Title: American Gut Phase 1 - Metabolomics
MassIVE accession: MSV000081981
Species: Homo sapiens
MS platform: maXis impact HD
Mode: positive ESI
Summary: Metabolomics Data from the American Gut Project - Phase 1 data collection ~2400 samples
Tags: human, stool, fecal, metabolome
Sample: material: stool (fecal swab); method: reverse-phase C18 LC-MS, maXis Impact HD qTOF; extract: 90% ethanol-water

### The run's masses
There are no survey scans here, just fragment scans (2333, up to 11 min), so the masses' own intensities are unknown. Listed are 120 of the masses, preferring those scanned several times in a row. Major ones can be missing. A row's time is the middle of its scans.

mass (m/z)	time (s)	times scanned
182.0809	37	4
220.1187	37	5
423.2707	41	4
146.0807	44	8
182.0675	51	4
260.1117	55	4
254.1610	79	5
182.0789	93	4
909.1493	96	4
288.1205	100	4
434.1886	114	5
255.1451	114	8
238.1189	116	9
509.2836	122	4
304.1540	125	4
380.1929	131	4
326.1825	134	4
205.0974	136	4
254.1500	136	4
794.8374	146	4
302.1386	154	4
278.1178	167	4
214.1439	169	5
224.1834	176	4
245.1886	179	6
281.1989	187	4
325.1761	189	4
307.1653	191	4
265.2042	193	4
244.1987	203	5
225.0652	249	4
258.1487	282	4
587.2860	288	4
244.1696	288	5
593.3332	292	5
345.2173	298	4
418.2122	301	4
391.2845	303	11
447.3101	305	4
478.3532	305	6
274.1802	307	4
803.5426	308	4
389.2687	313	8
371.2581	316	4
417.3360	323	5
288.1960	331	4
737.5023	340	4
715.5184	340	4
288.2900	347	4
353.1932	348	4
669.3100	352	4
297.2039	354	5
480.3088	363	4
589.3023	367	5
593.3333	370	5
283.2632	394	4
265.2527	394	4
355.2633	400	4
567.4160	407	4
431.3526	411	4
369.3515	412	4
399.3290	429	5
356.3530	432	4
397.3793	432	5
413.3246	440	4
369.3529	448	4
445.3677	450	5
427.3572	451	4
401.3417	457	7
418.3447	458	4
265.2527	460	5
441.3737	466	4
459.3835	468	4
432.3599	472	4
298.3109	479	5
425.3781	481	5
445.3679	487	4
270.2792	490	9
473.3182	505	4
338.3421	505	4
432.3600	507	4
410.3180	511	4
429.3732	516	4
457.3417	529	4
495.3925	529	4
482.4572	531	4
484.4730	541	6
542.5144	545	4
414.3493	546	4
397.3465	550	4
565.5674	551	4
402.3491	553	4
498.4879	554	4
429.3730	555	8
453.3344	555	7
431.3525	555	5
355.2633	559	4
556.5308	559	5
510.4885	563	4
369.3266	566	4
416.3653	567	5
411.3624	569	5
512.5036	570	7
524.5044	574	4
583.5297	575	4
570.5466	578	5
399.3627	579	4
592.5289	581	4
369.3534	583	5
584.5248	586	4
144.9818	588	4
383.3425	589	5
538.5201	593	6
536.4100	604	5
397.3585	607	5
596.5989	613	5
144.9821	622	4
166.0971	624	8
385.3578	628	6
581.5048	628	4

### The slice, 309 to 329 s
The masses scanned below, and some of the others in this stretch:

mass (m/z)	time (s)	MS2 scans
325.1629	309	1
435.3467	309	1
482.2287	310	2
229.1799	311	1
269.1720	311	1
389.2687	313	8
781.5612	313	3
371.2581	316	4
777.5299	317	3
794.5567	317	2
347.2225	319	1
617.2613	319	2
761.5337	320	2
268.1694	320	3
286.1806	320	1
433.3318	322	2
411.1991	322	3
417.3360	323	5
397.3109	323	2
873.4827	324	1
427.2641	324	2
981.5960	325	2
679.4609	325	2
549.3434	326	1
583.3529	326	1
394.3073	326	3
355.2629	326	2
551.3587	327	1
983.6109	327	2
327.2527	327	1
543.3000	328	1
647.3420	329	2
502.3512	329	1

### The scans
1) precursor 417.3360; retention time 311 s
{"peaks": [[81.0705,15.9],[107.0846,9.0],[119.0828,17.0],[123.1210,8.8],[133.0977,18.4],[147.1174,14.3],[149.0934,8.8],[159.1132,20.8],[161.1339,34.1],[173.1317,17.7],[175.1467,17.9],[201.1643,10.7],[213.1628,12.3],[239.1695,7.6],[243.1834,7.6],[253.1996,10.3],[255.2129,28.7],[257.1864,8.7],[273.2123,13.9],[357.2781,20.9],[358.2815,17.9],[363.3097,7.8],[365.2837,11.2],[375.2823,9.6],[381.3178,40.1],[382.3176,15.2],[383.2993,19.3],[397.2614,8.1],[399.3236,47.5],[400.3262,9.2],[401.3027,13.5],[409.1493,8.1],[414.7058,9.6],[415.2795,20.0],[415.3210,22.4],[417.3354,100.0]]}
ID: Composition C27H45O3+; not identified further.

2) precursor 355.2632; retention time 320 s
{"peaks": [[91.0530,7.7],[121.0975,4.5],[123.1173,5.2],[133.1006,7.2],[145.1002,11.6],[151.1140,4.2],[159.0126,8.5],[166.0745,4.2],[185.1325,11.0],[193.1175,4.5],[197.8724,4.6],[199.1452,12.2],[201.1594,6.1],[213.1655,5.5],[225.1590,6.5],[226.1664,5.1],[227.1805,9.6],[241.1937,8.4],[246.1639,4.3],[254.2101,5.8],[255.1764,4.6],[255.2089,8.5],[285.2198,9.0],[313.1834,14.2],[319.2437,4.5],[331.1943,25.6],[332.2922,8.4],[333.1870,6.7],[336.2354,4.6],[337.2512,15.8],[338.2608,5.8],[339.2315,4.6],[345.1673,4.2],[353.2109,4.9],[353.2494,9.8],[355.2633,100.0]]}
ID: Best ion formula, uncertain: C24H35O2+.

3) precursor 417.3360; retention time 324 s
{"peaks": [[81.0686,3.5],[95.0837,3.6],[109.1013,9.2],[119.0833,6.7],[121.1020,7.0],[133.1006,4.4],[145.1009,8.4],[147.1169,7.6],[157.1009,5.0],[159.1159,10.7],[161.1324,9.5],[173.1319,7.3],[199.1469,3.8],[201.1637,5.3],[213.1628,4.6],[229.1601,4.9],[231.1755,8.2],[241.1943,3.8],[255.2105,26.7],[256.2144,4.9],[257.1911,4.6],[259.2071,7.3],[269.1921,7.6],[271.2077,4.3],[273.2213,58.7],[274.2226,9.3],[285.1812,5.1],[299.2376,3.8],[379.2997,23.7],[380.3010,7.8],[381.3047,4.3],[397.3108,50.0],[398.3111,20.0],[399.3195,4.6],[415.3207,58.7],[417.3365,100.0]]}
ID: Likely formula C27H44O3 ([M+H]+, ion C27H45O3+).

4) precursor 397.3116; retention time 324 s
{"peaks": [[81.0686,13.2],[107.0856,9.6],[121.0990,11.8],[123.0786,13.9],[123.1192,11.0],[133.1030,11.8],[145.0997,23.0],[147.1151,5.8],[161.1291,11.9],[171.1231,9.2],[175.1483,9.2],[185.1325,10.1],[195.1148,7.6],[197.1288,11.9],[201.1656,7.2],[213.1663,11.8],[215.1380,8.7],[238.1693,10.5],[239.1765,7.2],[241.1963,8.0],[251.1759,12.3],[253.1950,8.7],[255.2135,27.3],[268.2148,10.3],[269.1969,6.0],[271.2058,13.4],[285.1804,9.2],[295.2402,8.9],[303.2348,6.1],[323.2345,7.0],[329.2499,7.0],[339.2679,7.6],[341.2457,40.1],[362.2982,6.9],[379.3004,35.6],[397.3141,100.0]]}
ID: Mass differences fit H2O to 379.3004. Small ions: 107.0856 C8H11+.

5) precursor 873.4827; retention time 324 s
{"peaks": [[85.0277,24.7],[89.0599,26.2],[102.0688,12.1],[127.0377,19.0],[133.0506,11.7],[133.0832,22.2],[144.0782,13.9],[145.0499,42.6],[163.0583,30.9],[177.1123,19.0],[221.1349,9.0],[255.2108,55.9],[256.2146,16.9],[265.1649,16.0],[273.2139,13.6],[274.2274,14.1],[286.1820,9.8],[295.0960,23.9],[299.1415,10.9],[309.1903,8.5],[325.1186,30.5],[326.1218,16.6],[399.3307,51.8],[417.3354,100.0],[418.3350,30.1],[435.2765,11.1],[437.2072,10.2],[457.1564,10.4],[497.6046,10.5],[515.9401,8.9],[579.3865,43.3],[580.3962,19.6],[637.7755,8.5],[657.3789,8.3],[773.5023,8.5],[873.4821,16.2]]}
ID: Likely formula C44H72O17 ([M+H]+, ion C44H73O17+).
Peak formulas, by exact mass:
- m/z 85.0277 C4H5O2+
- m/z 89.0599 C4H9O2+
- m/z 145.0499 C6H9O4+
- m/z 255.2108 C19H27+
- m/z 265.1649 C12H25O6+
- m/z 295.0960 C18H15O4+
- m/z 299.1415 C22H19O+
- m/z 309.1903 C14H29O7+
- m/z 417.3354 C27H45O3+
- m/z 579.3865 C33H55O8+
- m/z 580.3962 C33H56O8+•
- m/z 773.5023 C41H73O13+
- m/z 873.4821 C44H73O17+ (precursor)
Possible structures for C44H72O17 [M+H]+ (probability):
- 0.11 CC1CCC2(OC1)OC1CC3C4CCC5CC(OC6OC(COC7OCC(O)C(O)C7O)C(OC7OC(CO)C(O)C(O)C7O)C(O)C6O)CCC5(C)C4CCC3(C)C1C2C
- 0.10 CC1CCC2(OC1)OC1CC3C4CCC5CC(OC6OC(CO)C(O)C(OC7OCC(O)C(O)C7O)C6OC6OC(CO)C(O)C(O)C6O)CCC5(C)C4CCC3(C)C1C2C
- 0.08 CC1CCC2(OC1)OC1CC3C4CCC5CC(OC6OC(COC7OCC(O)C(O)C7O)C(O)C(O)C6OC6OC(CO)C(O)C(O)C6O)CCC5(C)C4CCC3(C)C1C2C
- 0.08 Capsicoside C2, CC1CCC2(OC1)OC1CC3C4CCC5CC(OC6OC(CO)C(OC7OC(CO)C(O)C(OC8OCC(O)C(O)C8O)C7O)C(O)C6O)CCC5(C)C4CCC3(C)C1C2C
- 0.08 CC1CCC2(OC1)OC1CC3C4CCC5CC(OC6OC(CO)C(OC7OCC(O)C(O)C7O)C(O)C6OC6OC(CO)C(O)C(O)C6O)CCC5(C)C4CCC3(C)C1C2C
- 0.55 none of these

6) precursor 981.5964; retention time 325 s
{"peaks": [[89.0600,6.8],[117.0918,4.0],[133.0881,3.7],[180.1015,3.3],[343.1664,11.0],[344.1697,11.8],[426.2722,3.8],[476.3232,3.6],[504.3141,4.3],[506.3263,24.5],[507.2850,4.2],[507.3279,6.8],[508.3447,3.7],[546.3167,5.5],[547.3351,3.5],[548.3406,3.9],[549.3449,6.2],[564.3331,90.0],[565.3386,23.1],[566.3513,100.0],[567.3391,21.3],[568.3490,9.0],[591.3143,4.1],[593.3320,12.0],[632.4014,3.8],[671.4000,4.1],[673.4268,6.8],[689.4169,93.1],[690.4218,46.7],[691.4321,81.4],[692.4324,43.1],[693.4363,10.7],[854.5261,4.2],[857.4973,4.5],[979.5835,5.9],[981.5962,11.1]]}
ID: Best ion formula, uncertain: C46H92N2NaO14P2+. This ion alone may not settle the call.
Peak formulas, by exact mass:
- m/z 89.0600 C4H9O2+
- m/z 117.0918 C6H13O2+
- m/z 690.4218 C33H67NNaO8P2+
- m/z 981.5962 C46H92N2NaO14P2+ (precursor)

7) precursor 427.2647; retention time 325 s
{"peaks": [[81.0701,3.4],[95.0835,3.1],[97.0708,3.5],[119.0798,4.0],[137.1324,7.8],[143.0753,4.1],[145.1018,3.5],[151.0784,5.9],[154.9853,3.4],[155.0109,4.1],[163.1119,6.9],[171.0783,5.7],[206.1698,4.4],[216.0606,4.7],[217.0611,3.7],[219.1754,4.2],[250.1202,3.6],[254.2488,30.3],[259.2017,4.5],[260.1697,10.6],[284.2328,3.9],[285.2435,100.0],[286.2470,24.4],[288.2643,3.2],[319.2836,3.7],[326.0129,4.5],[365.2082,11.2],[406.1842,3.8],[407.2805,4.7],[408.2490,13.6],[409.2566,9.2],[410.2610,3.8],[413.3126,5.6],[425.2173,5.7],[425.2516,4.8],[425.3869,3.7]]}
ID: Small ions: 163.1119 C11H15O+, 137.1324 C10H17+.

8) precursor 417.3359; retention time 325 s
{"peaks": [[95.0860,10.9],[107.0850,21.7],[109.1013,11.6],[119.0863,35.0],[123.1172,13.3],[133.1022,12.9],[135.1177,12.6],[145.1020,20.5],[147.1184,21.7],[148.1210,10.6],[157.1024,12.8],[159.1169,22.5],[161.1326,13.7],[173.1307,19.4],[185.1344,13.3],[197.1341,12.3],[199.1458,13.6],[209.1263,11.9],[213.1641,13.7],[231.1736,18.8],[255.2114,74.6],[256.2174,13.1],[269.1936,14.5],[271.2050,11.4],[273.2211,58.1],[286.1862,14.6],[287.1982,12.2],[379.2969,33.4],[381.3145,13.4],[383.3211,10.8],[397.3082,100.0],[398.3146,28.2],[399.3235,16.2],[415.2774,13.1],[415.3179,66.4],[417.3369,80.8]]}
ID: Likely formula C27H44O3 ([M+H]+, ion C27H45O3+).

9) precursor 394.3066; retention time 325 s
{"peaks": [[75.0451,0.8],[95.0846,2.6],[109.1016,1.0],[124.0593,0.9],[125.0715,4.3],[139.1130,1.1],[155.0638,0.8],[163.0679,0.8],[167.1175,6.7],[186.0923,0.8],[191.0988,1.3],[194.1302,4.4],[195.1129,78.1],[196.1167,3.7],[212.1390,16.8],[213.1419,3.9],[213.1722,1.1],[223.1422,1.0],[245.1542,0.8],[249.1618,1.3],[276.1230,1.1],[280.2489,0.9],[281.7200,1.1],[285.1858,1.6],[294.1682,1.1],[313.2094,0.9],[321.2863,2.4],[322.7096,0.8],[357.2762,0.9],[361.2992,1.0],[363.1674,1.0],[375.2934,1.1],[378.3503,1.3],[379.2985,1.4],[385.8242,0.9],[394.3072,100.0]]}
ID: Small ions: 167.1175 C9H15N2O+. Ranked ion formulas (unconfirmed): C22H40N3O3+, score 0.33.

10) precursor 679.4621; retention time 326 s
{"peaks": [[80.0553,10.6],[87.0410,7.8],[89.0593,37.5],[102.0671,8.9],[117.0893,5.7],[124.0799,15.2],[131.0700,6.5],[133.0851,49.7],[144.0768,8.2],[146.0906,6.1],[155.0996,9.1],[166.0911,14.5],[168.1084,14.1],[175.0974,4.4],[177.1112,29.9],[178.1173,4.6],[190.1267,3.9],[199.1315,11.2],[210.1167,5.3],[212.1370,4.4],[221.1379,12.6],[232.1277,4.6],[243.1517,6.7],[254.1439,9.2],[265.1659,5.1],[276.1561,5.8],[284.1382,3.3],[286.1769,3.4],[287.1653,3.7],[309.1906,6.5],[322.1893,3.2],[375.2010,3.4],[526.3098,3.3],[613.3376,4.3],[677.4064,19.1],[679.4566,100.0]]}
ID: Small ions: 144.0768 C5H10N3O2+, 131.0700 C6H11O3+, 89.0593 C4H9O2+.

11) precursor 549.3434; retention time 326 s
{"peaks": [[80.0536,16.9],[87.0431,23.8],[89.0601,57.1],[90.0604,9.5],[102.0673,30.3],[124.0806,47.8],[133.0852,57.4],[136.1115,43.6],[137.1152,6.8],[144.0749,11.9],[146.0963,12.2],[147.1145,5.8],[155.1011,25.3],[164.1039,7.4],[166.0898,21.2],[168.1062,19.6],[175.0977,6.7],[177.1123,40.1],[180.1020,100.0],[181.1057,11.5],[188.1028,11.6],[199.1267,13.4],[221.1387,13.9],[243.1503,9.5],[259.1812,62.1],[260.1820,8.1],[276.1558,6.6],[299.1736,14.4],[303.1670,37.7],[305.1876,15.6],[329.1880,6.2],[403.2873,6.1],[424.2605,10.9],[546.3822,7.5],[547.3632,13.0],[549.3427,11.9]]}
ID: Best ion formula, uncertain: C32H45N4O4+.
Peak formulas, by exact mass:
- m/z 87.0431 C4H7O2+
- m/z 136.1115 C9H14N+
- m/z 146.0963 C10H12N+
- m/z 175.0977 C9H11N4+
- m/z 180.1020 C10H14NO2+
- m/z 188.1028 C7H14N3O3+
- m/z 259.1812 C16H23N2O+
- m/z 305.1876 C20H23N3+•
- m/z 549.3427 C32H45N4O4+ (precursor)

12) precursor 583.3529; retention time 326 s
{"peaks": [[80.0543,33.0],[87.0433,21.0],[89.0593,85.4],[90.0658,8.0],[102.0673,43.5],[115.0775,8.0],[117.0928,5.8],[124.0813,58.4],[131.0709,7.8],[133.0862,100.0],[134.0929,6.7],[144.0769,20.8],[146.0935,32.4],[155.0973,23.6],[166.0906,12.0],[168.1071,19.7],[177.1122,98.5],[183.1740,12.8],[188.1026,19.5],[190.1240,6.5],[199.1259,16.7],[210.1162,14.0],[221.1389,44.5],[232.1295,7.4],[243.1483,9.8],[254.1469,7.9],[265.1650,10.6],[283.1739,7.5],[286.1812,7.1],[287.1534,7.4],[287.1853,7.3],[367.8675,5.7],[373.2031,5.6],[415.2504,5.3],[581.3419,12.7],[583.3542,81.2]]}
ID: Small ions: 144.0769 C5H10N3O2+, 89.0593 C4H9O2+, 87.0433 C4H7O2+.

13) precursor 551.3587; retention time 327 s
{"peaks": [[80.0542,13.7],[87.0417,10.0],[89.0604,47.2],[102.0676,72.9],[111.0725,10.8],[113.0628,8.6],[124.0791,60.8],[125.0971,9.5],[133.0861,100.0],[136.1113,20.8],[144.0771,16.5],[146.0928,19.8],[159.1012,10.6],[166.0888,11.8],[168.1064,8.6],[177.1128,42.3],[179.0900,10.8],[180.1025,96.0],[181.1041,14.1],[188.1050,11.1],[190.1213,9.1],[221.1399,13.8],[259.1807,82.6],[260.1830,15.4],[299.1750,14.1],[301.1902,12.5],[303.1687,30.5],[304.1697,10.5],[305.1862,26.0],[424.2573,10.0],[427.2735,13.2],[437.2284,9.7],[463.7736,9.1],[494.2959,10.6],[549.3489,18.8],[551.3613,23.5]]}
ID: Small ions: 159.1012 C8H15O3+, 136.1113 C9H14N+.

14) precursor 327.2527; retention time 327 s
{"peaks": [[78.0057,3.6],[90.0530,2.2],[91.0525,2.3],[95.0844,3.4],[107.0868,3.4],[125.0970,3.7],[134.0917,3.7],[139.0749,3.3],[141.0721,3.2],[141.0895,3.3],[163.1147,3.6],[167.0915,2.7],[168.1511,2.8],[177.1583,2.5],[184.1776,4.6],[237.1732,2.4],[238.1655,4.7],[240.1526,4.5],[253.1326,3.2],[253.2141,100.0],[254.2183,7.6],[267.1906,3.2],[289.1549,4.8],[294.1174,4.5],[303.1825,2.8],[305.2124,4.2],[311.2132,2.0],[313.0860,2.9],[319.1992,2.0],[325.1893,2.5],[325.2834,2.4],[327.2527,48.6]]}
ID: Best ion formula, uncertain: C19H35O4+. A better scan would help confirm this.

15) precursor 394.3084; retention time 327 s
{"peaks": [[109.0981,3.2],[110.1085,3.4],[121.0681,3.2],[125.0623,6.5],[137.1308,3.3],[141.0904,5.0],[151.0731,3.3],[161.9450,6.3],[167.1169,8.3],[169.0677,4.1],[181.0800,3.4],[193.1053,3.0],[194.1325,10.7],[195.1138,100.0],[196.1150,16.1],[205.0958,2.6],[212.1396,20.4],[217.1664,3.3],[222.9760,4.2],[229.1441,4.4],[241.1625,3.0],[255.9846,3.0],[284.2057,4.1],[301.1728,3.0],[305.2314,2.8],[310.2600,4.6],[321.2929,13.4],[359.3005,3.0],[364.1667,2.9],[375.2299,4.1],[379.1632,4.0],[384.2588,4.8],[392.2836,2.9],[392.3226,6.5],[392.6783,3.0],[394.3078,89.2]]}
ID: Ranked ion formulas (unconfirmed): C20H45NO4P+, score 0.21.

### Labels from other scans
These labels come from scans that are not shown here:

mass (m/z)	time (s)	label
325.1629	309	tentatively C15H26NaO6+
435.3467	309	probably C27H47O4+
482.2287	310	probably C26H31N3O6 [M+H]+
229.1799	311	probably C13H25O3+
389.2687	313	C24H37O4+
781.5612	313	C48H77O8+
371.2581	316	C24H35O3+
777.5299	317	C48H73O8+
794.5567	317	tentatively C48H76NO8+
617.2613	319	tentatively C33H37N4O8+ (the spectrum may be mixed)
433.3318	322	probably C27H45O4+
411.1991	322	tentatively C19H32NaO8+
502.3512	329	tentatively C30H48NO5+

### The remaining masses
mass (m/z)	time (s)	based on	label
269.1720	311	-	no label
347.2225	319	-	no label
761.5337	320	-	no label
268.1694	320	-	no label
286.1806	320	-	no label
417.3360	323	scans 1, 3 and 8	probably C27H44O3 [M+H]+
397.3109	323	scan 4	no label
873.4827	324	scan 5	probably C44H72O17 [M+H]+
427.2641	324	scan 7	no label
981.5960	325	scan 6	tentatively C46H92N2NaO14P2+
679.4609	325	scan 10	no label
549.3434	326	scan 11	tentatively C32H45N4O4+
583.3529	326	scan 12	no label
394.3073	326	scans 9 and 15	no label
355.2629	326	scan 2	tentatively C24H35O2+
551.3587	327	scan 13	no label
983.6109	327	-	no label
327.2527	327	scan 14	tentatively C19H35O4+
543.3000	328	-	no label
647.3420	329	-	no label